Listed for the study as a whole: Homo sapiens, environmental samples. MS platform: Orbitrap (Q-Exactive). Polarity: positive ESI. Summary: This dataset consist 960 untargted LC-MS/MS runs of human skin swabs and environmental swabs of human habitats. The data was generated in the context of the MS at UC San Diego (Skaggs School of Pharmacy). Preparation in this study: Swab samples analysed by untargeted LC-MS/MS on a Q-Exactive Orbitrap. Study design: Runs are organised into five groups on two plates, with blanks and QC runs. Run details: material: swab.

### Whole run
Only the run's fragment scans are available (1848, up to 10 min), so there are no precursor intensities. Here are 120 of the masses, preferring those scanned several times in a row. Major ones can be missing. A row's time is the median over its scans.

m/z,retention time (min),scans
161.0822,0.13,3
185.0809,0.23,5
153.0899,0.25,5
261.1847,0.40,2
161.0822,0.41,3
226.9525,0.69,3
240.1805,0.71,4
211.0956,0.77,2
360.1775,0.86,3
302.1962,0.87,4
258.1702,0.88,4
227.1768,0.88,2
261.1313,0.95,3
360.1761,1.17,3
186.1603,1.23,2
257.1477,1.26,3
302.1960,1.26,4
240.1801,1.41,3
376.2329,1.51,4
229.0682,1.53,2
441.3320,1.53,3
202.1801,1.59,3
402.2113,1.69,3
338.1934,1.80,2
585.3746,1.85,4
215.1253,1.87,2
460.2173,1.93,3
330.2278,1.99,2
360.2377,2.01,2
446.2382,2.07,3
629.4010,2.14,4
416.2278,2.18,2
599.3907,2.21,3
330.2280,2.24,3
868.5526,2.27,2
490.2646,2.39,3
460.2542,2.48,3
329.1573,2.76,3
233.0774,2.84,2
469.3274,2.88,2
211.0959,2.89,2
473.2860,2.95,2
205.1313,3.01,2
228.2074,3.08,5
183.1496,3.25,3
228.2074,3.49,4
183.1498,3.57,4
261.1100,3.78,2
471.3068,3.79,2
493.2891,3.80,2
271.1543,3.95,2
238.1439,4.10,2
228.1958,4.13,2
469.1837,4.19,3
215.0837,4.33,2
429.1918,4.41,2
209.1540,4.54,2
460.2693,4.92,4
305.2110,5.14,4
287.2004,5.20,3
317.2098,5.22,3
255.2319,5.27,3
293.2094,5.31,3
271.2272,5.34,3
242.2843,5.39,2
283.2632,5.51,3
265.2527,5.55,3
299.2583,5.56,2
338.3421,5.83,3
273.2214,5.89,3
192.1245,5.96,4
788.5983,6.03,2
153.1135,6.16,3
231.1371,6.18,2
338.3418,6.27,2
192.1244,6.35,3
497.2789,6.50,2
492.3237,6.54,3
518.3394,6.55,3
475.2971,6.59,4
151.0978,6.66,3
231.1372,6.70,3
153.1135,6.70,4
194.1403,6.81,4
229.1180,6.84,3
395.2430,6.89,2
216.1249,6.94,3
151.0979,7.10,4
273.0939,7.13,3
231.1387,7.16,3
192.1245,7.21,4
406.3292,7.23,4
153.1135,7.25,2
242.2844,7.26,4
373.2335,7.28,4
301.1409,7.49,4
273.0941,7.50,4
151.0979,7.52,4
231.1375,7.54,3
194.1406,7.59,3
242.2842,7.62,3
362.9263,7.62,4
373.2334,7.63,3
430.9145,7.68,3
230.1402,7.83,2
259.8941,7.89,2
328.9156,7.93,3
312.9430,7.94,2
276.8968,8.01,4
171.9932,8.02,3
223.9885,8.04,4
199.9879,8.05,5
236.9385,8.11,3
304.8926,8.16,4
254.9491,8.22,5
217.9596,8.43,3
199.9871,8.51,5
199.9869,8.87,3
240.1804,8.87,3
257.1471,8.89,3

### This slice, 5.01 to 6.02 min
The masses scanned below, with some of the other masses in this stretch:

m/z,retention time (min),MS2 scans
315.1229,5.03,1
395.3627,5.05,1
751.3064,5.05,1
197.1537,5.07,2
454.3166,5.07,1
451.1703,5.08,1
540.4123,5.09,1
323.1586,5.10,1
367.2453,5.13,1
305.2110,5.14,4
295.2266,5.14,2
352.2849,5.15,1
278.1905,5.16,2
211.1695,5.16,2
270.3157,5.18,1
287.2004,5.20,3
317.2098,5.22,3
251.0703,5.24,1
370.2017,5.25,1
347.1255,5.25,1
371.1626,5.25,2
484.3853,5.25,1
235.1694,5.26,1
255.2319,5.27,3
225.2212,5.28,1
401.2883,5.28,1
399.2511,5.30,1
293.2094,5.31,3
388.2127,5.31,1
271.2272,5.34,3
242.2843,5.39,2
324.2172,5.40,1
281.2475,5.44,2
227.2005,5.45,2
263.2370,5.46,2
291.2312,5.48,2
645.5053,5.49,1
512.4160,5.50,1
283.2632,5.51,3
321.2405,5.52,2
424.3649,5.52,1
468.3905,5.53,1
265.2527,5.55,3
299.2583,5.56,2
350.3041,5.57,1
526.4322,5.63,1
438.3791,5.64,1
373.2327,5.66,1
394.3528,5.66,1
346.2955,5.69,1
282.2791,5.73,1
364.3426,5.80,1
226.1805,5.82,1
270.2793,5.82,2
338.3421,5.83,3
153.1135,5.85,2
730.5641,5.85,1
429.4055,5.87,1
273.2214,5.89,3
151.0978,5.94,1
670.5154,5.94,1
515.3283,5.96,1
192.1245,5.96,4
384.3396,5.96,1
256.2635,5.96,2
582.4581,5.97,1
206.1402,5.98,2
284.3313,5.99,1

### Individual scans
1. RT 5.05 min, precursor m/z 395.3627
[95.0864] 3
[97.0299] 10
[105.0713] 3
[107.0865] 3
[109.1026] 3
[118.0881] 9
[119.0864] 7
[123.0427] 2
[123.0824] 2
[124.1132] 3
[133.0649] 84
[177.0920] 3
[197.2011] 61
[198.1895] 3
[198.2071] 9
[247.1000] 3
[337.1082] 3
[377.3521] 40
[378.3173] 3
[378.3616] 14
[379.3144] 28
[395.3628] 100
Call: Ion C24H47N2O2+, likely [M+H]+ of C24H46N2O2; structure open. Estimated probability 0.72.
Structure candidates for C24H46N2O2 [M+H]+, most likely first:
- 1,14-diazacyclohexacosane-2,15-dione, O=C1CCCCCCCCCCCNC(=O)CCCCCCCCCCCN1, p=34%
- other, p=66%
Annotated peaks:
- m/z 395.3628 C24H47N2O2+ (precursor)
- m/z 377.3521 C24H45N2O+ (H2O lost)
- m/z 197.2011 C12H25N2+
- m/z 133.0649 C9H9O+
- m/z 119.0864 C9H11+

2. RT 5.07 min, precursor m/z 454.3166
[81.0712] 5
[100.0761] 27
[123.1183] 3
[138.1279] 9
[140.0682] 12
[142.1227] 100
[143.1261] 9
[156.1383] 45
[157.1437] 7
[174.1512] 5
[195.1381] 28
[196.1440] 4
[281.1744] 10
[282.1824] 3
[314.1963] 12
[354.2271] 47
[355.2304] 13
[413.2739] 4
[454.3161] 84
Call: Ion C25H44NO6+, likely [M+H]+ of C25H43NO6; structure open. Estimated probability 0.77.
Annotated peaks:
- m/z 454.3161 C25H44NO6+ (precursor)
- m/z 354.2271 C19H32NO5+
- m/z 314.1963 C16H28NO5+
- m/z 281.1744 C16H25O4+
- m/z 195.1381 C12H19O2+
- m/z 156.1383 C9H18NO+
- m/z 142.1227 C8H16NO+
- m/z 138.1279 C9H16N+
- m/z 100.0761 C5H10NO+

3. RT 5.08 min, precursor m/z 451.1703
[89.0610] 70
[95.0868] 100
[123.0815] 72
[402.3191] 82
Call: Ion formula probably C24H28NaO7+. This ion alone may not settle the call. Estimated probability 0.53.
Annotated peaks:
- m/z 123.0815 C8H11O+
- m/z 95.0868 C7H11+

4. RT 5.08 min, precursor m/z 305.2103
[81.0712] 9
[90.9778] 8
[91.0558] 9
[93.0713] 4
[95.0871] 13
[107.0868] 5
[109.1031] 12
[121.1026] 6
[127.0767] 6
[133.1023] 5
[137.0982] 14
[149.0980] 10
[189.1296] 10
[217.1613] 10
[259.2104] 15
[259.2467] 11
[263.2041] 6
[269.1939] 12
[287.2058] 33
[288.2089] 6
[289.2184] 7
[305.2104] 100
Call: The ion is C19H29O3+. A better scan would help confirm this.

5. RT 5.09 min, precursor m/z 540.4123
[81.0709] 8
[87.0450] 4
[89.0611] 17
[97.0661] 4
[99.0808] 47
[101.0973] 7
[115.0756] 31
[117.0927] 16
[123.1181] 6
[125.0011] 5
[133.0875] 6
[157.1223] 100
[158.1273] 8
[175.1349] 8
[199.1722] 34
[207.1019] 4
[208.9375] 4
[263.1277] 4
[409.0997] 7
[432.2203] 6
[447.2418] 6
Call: Fragments with one fitting formula: 99.0808 C6H11O+, 81.0709 C6H9+.

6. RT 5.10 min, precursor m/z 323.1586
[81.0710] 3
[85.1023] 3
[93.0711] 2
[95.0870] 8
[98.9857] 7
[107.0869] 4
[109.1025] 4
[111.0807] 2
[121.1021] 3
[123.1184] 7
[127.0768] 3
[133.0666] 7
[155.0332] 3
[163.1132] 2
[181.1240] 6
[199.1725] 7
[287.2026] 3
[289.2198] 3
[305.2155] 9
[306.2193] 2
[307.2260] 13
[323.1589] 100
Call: Fragments with one fitting formula: 121.1021 C9H13+, 111.0807 C7H11O+, 85.1023 C6H13+.

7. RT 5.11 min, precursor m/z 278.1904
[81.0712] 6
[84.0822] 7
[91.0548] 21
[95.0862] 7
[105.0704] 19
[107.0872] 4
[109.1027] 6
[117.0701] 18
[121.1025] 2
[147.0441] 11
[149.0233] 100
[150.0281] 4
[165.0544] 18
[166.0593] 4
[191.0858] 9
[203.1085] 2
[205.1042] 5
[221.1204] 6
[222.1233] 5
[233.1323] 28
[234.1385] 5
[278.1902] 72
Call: The ion is C20H24N+.

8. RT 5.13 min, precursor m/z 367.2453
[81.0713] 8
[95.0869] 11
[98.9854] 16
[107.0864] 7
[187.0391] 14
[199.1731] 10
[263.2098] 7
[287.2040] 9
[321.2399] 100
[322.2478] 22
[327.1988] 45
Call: Neutral losses: CH2O2 to 321.2399. Fragments with one fitting formula: 107.0864 C8H11+.

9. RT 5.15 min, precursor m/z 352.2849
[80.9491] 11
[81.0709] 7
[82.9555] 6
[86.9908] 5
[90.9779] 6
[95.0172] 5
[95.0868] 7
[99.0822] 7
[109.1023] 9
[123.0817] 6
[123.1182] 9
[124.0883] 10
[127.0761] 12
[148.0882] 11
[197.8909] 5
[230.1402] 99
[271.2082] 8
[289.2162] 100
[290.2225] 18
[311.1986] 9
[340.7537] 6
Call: Fragments with one fitting formula: 127.0761 C7H11O2+, 109.1023 C8H13+, 81.0709 C6H9+.

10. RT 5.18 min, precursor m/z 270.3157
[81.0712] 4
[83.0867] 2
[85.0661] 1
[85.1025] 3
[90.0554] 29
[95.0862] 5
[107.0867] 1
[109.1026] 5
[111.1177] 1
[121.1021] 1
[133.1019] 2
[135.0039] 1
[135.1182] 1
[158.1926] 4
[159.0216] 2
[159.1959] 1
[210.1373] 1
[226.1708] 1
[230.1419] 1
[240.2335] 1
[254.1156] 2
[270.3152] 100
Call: The ion is C18H40N+. A better scan would help confirm this.

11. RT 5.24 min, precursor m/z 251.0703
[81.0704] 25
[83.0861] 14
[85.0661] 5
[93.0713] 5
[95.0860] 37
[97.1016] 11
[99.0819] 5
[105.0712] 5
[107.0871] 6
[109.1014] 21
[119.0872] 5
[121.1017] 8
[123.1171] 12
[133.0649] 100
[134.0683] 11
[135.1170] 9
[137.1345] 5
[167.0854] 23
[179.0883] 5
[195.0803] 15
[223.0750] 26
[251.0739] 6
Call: Ion C16H11O3+, likely [M+H]+ of C16H10O3; structure open.

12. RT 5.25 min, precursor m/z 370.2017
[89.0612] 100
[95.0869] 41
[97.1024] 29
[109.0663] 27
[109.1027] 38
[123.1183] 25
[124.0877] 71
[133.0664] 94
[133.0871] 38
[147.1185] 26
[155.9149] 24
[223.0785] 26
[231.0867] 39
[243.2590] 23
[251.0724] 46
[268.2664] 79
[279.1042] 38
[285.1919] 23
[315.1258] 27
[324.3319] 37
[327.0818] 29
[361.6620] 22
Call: Ion formula probably C22H28NO4+. This ion alone may not settle the call. Much of the strong signal is not assigned to this ion.

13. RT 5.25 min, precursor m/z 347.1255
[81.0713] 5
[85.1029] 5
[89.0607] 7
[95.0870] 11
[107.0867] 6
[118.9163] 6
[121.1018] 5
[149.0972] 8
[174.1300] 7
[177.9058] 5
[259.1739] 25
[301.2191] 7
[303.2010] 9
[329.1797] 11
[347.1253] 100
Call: Ion formula probably C20H20NaO4+. This ion alone may not settle the call.

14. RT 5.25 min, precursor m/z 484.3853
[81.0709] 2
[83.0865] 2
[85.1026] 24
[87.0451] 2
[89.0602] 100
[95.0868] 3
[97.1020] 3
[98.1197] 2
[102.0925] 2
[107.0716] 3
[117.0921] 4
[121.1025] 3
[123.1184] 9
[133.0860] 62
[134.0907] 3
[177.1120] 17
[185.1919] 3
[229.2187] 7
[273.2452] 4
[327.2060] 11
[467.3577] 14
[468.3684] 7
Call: [M+NH4]+ of C24H50O8; a weak lead is CCCCCCCCCCOCCOCCOCCOCCOCCOCCOCCO or something close to it. Estimated probability 0.50. Likely class: Organooxygen compounds.
Annotated peaks:
- m/z 467.3577 C24H51O8+ (NH3 lost)
- m/z 177.1120 C8H17O4+
- m/z 133.0860 C6H13O3+
- m/z 89.0602 C4H9O2+

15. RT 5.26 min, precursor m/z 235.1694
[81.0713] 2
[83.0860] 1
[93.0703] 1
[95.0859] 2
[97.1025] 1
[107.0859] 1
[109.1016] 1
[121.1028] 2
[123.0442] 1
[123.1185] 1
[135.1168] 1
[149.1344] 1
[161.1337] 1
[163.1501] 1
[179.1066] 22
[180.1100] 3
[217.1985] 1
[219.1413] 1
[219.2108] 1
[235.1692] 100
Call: [M+H]+ of C15H22O2, probably 3,5-Ditert-butyl-4-hydroxybenzaldehyde, CC(C)(C)c1cc(C=O)cc(C(C)(C)C)c1O. Estimated probability 0.87.
Structure candidates for C15H22O2 [M+H]+, most likely first:
- 3,5-Ditert-butyl-4-hydroxybenzaldehyde, CC(C)(C)c1cc(C=O)cc(C(C)(C)C)c1O, p=87%
- 3,5-Di-tert-butylsalicylaldehyde, CC(C)(C)c1cc(C=O)c(O)c(C(C)(C)C)c1, p=5%
- other, p=8%
Annotated peaks:
- m/z 235.1692 C15H23O2+ (precursor)
- m/z 179.1066 C11H15O2+ (C4H8 lost)
- m/z 135.1168 C10H15+
- m/z 123.0442 C7H7O2+
- m/z 109.1016 C8H13+
- m/z 107.0859 C8H11+
- m/z 95.0859 C7H11+
- m/z 93.0703 C7H9+
- m/z 83.0860 C6H11+

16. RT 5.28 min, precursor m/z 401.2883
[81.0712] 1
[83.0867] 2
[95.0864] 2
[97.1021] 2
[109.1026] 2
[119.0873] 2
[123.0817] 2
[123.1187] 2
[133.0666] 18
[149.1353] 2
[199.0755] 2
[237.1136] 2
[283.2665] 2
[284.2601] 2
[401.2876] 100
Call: Fragments with one fitting formula: 97.1021 C7H13+, 95.0864 C7H11+.

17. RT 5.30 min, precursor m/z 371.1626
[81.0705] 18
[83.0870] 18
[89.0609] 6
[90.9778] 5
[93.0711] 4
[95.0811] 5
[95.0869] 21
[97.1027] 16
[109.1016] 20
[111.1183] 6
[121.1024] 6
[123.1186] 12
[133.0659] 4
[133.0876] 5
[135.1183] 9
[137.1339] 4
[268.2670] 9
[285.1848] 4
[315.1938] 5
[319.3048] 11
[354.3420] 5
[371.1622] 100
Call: Ion formula probably C20H28KO4+. This ion alone may not settle the call.

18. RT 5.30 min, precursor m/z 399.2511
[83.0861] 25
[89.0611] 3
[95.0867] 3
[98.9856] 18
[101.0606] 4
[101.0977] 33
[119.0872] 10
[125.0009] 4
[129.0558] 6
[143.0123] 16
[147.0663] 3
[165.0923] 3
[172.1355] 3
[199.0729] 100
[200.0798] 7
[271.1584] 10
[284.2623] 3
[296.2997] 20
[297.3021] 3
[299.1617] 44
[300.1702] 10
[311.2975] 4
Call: Tentatively Tri(butoxyethyl)phosphate, CCCCOCCOP(=O)(OCCOCCCC)OCCOCCCC (C18H39O7P, [M+H]+). Estimated probability 0.53. Likely class: Organic phosphoric acids and derivatives. A better scan would help confirm this.
Structure candidates for C18H39O7P [M+H]+, most likely first:
- Tri(butoxyethyl)phosphate, CCCCOCCOP(=O)(OCCOCCCC)OCCOCCCC, p=53%
- tris[1-(2-methylpropoxy)ethyl] phosphate, CC(C)COC(C)OP(=O)(OC(C)OCC(C)C)OC(C)OCC(C)C, p=8%
- tris(3-hydroxyhexyl) phosphate, CCCC(O)CCOP(=O)(OCCC(O)CCC)OCCC(O)CCC, p=3%
- other, p=36%
Annotated peaks:
- m/z 299.1617 C12H28O6P+
- m/z 199.0729 C6H16O5P+
- m/z 129.0558 C6H9O3+
- m/z 83.0861 C6H11+

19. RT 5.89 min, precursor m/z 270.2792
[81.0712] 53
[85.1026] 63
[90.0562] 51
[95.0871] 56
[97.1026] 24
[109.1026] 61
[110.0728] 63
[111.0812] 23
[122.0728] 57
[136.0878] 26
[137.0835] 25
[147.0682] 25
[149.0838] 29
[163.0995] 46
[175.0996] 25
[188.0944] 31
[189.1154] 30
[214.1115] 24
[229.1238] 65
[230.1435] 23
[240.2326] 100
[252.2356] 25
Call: No annotation.

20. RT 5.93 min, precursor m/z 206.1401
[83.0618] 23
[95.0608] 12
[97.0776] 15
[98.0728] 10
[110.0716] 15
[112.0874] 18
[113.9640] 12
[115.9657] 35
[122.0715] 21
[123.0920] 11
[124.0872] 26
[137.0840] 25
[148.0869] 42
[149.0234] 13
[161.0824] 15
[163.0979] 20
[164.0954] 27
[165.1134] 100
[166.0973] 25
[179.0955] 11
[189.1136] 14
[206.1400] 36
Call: Ion formula probably C10H16N5+. Estimated probability 0.68.
Annotated peaks:
- m/z 206.1400 C10H16N5+ (precursor)
- m/z 189.1136 C10H13N4+ (NH3 lost)
- m/z 165.1134 C8H13N4+ (C2H3N lost)
- m/z 163.0979 C8H11N4+ (C2H5N lost)
- m/z 161.0824 C8H9N4+ (C2H7N lost)
- m/z 148.0869 C8H10N3+ (C2H6N2 lost)
- m/z 124.0872 C6H10N3+ (C4H6N2 lost)
- m/z 123.0920 C7H11N2+ (C3H5N3 lost)
- m/z 122.0715 C6H8N3+ (C4H8N2 lost)
- m/z 112.0874 C5H10N3+ (C5H6N2 lost)
- m/z 110.0716 C5H8N3+ (C5H8N2 lost)
- m/z 95.0608 C5H7N2+

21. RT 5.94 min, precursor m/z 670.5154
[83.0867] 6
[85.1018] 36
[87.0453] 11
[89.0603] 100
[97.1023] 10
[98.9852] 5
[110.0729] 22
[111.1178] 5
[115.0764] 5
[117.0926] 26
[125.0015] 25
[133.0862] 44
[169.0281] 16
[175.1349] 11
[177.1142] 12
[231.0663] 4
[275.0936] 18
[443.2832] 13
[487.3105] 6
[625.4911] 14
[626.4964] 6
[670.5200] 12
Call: Fragments with one fitting formula: 133.0862 C6H13O3+, 115.0764 C6H11O2+, 111.1178 C8H15+, 97.1023 C7H13+, 89.0603 C4H9O2+, 85.1018 C6H13+.

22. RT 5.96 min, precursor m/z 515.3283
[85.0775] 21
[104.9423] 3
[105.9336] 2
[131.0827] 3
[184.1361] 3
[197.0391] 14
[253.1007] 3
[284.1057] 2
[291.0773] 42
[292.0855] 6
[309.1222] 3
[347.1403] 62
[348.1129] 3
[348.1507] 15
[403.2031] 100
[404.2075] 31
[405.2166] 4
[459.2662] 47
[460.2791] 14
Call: Ion C31H48O4P+, likely [M+H]+ of C31H47O4P; structure open. Estimated probability 0.88.
Structure candidates for C31H47O4P [M+H]+, most likely first:
- CC(=O)CP(=O)(Oc1ccc(C(C)(C)C)cc1C(C)(C)C)Oc1ccc(C(C)(C)C)cc1C(C)(C)C (in silico), p=6%
- CC(C)(C)c1cc2c(c(C(C)(C)C)c1)OP(=O)(O)Oc1c(cc(C(C)(C)C)cc1C(C)(C)C)CCC2, p=6%
- other, p=88%
Annotated peaks:
- m/z 459.2662 C27H40O4P+ (C4H8 lost)
- m/z 403.2031 C23H32O4P+
- m/z 348.1507 C19H25O4P+•
- m/z 347.1403 C19H24O4P+

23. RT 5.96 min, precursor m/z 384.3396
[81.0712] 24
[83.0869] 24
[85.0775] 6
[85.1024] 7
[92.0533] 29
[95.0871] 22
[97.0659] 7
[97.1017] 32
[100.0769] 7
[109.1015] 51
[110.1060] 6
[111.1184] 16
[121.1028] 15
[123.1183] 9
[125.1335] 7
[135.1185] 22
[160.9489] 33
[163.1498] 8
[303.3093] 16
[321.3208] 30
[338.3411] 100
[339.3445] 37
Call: Fragments with one fitting formula: 125.1335 C9H17+, 109.1015 C8H13+, 97.1017 C7H13+, 97.0659 C6H9O+.

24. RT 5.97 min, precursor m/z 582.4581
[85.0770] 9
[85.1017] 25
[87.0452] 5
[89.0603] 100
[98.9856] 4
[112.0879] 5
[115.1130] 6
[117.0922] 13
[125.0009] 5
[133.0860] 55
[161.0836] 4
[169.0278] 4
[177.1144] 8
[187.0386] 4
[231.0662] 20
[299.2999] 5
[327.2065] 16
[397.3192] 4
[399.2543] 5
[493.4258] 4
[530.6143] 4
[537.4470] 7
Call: [M+NH4]+ of C30H60O9; a weak lead is CCCCCCCCCCCCCCCC(=O)OCCOCCOCCOCCOCCOCCOCCO or something close to it. Estimated probability 0.70. Likely class: Fatty Acyls. A better scan would help confirm this.
Annotated peaks:
- m/z 133.0860 C6H13O3+
- m/z 117.0922 C6H13O2+
- m/z 115.1130 C7H15O+
- m/z 89.0603 C4H9O2+
- m/z 87.0452 C4H7O2+
- m/z 85.1017 C6H13+

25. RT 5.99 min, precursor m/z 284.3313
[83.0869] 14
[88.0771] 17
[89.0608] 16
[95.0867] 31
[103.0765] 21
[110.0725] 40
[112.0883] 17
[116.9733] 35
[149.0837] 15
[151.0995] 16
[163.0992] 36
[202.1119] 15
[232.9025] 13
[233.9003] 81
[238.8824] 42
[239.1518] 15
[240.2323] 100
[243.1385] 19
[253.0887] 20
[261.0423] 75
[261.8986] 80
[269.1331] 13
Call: No confident match or formula.

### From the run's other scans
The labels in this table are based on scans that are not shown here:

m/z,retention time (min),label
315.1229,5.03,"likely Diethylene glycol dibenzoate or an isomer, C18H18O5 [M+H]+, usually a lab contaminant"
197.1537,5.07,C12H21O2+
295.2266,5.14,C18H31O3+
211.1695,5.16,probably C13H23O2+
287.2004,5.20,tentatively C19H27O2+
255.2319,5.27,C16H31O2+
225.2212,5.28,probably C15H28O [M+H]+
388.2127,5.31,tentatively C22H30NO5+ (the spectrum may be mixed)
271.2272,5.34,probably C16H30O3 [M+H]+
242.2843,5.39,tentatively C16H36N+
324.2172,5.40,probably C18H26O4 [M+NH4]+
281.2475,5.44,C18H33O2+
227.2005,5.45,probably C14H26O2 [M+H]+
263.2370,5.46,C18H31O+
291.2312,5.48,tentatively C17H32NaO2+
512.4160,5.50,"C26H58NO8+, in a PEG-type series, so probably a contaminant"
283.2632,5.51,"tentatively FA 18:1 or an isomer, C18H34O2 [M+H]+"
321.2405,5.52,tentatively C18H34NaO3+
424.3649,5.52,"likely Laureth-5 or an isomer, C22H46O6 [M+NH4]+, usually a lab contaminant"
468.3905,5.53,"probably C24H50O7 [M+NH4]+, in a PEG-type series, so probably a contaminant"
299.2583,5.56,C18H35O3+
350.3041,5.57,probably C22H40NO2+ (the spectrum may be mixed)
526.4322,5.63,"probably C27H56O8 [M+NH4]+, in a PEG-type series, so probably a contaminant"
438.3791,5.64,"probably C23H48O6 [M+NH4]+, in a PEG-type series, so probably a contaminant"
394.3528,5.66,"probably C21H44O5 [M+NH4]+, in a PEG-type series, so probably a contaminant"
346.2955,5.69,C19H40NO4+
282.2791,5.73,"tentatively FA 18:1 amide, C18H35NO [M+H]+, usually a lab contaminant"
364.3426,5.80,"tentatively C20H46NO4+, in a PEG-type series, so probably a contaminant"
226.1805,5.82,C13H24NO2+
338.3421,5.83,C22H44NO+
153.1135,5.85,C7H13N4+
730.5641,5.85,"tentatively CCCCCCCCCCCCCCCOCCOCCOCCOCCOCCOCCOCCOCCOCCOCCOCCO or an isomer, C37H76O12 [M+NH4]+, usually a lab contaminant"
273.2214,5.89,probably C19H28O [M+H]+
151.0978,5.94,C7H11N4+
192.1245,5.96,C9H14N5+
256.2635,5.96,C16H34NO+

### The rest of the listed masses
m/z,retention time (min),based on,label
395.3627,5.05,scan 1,probably C24H46N2O2 [M+H]+
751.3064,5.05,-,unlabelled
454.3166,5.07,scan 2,probably C25H43NO6 [M+H]+
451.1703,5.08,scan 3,tentatively C24H28NaO7+
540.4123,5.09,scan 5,unlabelled
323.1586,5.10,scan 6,unlabelled
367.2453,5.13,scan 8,unlabelled
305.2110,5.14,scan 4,probably C19H29O3+
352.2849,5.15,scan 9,unlabelled
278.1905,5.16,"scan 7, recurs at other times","probably C20H24N+ (perhaps background, or a peak's tail)"
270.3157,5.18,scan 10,probably C18H40N+
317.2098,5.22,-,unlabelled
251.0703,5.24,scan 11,probably C16H10O3 [M+H]+
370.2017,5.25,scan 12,tentatively C22H28NO4+ (the spectrum may be mixed)
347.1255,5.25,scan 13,tentatively C20H20NaO4+
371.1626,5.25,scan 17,tentatively C20H28KO4+
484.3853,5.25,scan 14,"tentatively CCCCCCCCCCOCCOCCOCCOCCOCCOCCOCCO or an isomer, C24H50O8 [M+NH4]+, usually a lab contaminant"
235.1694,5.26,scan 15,"likely 3,5-Ditert-butyl-4-hydroxybenzaldehyde, C15H22O2 [M+H]+, usually a lab contaminant"
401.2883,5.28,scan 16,unlabelled
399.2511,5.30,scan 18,"tentatively Tri(butoxyethyl)phosphate, C18H39O7P [M+H]+, usually a lab contaminant"
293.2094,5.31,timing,probably [M+Na]+ of the molecule that gives 271.2272 (C16H30O3)
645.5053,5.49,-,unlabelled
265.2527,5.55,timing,probably [M+H-H2O]+ of the molecule that gives 283.2632 (tentatively FA 18:1 or an isomer)
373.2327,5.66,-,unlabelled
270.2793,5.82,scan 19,unlabelled
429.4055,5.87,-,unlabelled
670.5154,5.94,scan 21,unlabelled
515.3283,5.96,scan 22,probably C31H47O4P [M+H]+
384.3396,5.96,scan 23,unlabelled
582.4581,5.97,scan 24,"tentatively CCCCCCCCCCCCCCCC(=O)OCCOCCOCCOCCOCCOCCOCCO or an isomer, C30H60O9 [M+NH4]+, usually a lab contaminant"
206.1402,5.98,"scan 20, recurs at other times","tentatively C10H16N5+ (perhaps background, or a peak's tail)"
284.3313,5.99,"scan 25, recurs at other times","unlabelled (perhaps background, or a peak's tail)"

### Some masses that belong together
- At 5.34 min, 2 masses probably come from one molecule, C16H30O3: 271.2272 [M+H]+ and 293.2094 [M+Na]+.
- At 5.51 min, 2 masses probably come from one molecule, tentatively FA 18:1 or an isomer (C18H34O2): 283.2632 [M+H]+ and 265.2527 [M+H-H2O]+.